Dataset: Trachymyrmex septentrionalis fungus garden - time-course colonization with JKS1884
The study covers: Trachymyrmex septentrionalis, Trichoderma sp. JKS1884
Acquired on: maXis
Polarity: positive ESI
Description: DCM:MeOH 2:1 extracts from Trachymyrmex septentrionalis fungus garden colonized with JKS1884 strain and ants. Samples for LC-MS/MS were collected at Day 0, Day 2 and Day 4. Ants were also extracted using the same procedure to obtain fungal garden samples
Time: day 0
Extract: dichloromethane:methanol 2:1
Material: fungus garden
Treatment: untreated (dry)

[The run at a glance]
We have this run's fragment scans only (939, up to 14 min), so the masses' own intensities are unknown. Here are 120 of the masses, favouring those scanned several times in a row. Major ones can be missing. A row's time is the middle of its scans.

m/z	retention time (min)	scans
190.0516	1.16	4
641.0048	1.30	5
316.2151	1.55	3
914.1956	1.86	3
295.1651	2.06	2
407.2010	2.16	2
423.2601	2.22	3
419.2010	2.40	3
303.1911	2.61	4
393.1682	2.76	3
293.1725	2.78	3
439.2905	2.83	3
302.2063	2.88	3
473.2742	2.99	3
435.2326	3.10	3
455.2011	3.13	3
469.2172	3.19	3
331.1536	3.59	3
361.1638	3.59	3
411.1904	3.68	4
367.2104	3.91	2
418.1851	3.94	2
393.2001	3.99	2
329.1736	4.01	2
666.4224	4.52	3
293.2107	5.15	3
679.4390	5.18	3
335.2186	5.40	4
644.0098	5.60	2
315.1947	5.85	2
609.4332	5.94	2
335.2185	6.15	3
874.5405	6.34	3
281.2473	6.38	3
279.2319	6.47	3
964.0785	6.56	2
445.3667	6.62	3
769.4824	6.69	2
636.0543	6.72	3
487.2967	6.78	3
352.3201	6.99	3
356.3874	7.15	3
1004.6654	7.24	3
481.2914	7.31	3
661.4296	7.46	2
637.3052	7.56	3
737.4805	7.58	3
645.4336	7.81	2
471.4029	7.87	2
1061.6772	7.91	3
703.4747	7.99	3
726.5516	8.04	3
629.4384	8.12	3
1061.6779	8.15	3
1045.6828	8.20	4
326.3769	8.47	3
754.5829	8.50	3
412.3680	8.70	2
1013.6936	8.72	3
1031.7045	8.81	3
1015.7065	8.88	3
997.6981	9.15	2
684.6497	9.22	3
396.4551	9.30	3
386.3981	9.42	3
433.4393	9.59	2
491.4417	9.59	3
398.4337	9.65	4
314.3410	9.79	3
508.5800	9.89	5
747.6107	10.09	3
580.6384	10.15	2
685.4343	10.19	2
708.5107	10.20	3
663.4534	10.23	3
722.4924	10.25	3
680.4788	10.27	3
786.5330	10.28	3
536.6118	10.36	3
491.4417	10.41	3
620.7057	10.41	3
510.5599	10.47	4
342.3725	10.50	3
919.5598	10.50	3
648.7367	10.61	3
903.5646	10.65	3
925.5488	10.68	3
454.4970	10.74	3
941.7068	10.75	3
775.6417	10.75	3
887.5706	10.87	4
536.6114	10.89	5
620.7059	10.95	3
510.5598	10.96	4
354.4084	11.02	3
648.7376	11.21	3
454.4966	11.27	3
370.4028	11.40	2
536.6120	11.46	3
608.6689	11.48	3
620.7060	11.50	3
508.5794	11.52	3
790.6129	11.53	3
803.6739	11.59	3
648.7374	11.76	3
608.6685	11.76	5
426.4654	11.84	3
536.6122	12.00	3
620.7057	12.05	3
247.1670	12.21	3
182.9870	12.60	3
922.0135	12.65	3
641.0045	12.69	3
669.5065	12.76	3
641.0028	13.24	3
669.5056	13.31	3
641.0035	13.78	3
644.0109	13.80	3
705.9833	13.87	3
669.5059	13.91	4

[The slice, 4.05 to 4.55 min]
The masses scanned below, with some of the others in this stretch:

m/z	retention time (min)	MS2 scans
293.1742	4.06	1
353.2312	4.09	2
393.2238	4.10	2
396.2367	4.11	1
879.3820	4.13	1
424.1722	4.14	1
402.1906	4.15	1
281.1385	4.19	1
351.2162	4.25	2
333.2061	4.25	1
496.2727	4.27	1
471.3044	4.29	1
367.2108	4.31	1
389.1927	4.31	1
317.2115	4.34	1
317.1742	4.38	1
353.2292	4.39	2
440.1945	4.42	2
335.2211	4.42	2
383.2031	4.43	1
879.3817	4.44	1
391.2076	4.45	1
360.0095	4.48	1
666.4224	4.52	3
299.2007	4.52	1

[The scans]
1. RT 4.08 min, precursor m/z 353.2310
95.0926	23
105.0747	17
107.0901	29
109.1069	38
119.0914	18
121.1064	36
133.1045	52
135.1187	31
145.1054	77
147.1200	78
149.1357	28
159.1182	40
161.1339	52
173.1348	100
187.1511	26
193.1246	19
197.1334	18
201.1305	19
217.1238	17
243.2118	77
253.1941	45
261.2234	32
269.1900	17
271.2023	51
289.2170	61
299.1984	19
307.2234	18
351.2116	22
Tentative composition C20H33O5+. This scan alone may not settle the call. Some main peaks are unassigned, so the spectrum may be mixed.

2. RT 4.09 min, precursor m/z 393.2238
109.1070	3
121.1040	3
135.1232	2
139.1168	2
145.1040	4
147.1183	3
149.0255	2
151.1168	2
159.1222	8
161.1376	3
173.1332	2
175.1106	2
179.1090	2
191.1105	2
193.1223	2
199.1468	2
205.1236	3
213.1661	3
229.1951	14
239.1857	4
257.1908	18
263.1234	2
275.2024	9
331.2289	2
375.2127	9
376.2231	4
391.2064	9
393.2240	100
Tentative composition C20H34NaO6+. This scan alone may not settle the call.

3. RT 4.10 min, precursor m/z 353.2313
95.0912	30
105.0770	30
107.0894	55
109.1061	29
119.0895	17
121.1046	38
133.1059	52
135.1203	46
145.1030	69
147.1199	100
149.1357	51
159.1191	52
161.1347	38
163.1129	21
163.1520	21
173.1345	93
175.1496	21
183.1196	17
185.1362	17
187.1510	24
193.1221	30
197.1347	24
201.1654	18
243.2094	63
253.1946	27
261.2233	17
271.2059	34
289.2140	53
Tentative composition C20H33O5+. This scan alone may not settle the call. Some main peaks are unassigned, so the spectrum may be mixed.

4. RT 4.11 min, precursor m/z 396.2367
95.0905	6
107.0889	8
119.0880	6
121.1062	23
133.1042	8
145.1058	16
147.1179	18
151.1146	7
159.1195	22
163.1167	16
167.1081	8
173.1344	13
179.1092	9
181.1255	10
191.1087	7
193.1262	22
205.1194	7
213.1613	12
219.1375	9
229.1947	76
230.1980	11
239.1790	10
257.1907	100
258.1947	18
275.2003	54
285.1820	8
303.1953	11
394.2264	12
Tentative composition C21H34NO6+. Estimated probability 0.85.
Fragment ions: 147.1179 C11H15+; 167.1081 C10H15O2+; 173.1344 C13H17+; 191.1087 C12H15O2+; 229.1947 C17H25+; 239.1790 C18H23+; 257.1907 C18H25O+; 275.2003 C18H27O2+; 303.1953 C19H27O3+ loss of C2H7NO3

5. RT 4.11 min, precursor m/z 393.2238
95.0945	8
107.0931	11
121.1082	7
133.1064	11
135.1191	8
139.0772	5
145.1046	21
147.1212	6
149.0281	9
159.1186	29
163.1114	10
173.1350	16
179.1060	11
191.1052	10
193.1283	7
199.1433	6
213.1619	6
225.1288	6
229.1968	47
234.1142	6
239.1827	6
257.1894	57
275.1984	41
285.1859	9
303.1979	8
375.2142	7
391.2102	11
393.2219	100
Mass differences fit C6H12O6 to 213.1619. Low-mass fragments fit 159.1186 C12H15+. Formula: undetermined. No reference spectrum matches.

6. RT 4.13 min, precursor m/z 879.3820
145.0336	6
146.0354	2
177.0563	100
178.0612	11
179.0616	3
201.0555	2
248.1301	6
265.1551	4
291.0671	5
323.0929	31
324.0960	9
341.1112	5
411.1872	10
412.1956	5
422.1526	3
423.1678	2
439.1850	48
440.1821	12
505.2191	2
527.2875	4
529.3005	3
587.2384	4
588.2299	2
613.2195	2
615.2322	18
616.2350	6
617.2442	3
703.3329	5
Likely formula C48H54N4O12 ([M+H]+, ion C48H55N4O12+). Estimated probability 0.71.
Fragment ions: 177.0563 C10H9O3+; 248.1301 C14H18NO3+; 440.1821 C23H26N3O6+; 615.2322 C29H35N4O11+

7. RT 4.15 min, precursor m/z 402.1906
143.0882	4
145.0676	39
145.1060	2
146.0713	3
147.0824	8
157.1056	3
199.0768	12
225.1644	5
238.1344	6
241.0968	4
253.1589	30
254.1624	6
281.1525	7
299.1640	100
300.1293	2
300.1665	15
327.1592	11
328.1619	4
Tentative composition C22H28NO6+. Estimated probability 0.82.
Fragment ions: 199.0768 C13H11O2+; 225.1644 C17H21+; 253.1589 C18H21O+; 299.1640 C19H23O3+; 327.1592 C20H23O4+ loss of C2H5NO2

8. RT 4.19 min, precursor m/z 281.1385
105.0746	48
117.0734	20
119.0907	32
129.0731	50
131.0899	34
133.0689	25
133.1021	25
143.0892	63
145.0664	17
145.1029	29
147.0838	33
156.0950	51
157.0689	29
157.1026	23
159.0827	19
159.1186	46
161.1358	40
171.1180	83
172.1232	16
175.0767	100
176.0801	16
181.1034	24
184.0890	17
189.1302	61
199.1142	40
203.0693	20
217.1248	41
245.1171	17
Composition C15H21O5+; not identified further. This scan alone may not settle the call.

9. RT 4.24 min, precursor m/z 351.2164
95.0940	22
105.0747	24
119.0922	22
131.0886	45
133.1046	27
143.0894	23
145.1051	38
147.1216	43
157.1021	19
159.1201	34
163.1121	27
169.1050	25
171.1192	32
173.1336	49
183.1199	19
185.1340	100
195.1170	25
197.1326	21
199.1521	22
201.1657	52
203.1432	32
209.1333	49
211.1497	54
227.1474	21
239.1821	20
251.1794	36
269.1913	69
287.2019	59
Composition C20H31O5+; not identified further. This scan alone may not settle the call.

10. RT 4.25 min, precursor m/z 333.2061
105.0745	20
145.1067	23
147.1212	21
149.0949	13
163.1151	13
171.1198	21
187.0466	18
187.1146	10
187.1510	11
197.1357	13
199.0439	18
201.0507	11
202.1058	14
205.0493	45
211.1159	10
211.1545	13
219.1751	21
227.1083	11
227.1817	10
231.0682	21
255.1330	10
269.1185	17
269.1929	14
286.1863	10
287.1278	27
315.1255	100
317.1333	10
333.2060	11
Tentative composition C20H29O4+. Some main peaks are unassigned, so the spectrum may be mixed.

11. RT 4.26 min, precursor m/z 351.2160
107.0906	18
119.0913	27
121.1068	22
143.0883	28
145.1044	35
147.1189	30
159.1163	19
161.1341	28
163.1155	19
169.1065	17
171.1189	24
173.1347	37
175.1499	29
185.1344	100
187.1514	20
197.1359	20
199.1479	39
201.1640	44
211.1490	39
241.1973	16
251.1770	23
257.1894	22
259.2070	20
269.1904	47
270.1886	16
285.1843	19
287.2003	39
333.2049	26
Composition C20H31O5+; not identified further. This scan alone may not settle the call.

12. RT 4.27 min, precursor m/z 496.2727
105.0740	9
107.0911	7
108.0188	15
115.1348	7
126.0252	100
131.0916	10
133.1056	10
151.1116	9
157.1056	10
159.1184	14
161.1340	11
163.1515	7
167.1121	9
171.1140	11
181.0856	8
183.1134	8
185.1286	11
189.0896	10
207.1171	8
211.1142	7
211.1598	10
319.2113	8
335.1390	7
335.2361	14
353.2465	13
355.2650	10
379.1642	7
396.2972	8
Composition C26H42NO6S+; not identified further. Some main peaks are unassigned, so the spectrum may be mixed.

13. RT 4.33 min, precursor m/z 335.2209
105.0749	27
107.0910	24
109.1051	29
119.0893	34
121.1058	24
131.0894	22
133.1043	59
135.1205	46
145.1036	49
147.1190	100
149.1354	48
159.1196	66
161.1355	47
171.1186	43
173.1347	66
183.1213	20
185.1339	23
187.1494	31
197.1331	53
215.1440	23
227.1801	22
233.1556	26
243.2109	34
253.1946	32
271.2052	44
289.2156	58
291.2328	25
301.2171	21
Composition C20H31O4+; not identified further. This scan alone may not settle the call. Some main peaks are unassigned, so the spectrum may be mixed.

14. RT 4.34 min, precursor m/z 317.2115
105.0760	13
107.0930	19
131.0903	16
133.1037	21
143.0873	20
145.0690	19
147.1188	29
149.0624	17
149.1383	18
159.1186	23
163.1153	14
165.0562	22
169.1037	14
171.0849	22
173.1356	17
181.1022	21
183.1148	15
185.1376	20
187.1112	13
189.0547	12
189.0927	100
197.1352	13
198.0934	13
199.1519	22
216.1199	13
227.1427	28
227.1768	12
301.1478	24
Tentative composition C20H29O3+. Some main peaks are unassigned, so the spectrum may be mixed.

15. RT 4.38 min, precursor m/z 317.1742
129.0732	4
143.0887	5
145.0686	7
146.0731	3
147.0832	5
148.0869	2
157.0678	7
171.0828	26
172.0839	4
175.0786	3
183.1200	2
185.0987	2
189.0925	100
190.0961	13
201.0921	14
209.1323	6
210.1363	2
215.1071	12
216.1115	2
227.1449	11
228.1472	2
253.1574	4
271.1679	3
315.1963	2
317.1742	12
Likely formula C19H24O4 ([M+H]+, ion C19H25O4+). This scan alone may not settle the call. Estimated probability 0.76.
Fragment ions: 189.0925 C12H13O2+; 201.0921 C13H13O2+; 209.1323 C16H17+; 215.1071 C14H15O2+; 227.1449 C16H19O+ loss of C3H6O3; 317.1742 precursor

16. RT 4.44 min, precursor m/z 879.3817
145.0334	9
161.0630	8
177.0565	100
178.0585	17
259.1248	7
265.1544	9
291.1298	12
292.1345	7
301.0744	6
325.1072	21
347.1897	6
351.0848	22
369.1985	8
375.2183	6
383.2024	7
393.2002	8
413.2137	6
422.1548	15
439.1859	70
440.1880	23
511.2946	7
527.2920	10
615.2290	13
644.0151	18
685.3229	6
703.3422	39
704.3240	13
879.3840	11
Tentative composition C48H55N4O12+. Estimated probability 0.63.
Fragment ions: 177.0565 C10H9O3+; 265.1544 C14H21N2O3+; 291.1298 C10H19N4O6+; 292.1345 C19H18NO2+; 301.0744 C17H9N4O2+; 347.1897 C21H23N4O+; 351.0848 C15H15N2O8+; 879.3840 precursor

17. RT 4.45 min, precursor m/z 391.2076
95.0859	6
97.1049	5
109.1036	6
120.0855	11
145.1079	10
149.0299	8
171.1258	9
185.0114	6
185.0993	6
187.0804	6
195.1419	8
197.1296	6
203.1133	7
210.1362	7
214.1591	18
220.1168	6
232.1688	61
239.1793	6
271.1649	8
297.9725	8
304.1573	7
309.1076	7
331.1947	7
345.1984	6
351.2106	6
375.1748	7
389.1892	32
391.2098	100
Tentative composition C20H32NaO6+. This scan alone may not settle the call.

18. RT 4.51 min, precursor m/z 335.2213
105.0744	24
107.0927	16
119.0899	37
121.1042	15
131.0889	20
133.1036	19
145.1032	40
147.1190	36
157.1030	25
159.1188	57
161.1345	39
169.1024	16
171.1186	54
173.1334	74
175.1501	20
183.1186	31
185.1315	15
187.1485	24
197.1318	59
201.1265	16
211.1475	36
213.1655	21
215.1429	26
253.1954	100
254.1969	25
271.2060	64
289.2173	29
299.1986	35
Likely formula C20H30O4 ([M+H]+, ion C20H31O4+).

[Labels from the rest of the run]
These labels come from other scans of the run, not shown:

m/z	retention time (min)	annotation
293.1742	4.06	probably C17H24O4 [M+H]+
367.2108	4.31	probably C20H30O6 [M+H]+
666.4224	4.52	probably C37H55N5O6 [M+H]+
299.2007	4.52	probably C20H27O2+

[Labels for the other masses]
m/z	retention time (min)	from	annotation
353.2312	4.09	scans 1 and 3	tentatively C20H33O5+ (the spectrum may be mixed)
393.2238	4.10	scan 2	tentatively C20H34NaO6+
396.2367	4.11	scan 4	tentatively C21H34NO6+
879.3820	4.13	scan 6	probably C48H54N4O12 [M+H]+
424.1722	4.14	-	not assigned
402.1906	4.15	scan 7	tentatively C22H28NO6+
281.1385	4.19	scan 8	probably C15H21O5+
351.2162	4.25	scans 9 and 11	probably C20H31O5+
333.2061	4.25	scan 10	tentatively C20H29O4+ (the spectrum may be mixed)
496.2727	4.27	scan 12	probably C26H42NO6S+ (the spectrum may be mixed)
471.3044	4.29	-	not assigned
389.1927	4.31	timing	probably [M+Na]+ of the molecule that gives 367.2108 (C20H30O6)
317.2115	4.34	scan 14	tentatively C20H29O3+ (the spectrum may be mixed)
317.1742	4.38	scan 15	probably C19H24O4 [M+H]+
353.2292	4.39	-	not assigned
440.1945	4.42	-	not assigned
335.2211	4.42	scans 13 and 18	probably C20H30O4 [M+H]+
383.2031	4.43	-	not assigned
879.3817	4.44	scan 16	tentatively C48H55N4O12+
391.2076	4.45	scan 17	tentatively C20H32NaO6+
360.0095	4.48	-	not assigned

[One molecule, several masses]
- At 4.31 min, 2 masses probably come from one molecule, C20H30O6: 367.2108 [M+H]+ and 389.1927 [M+Na]+.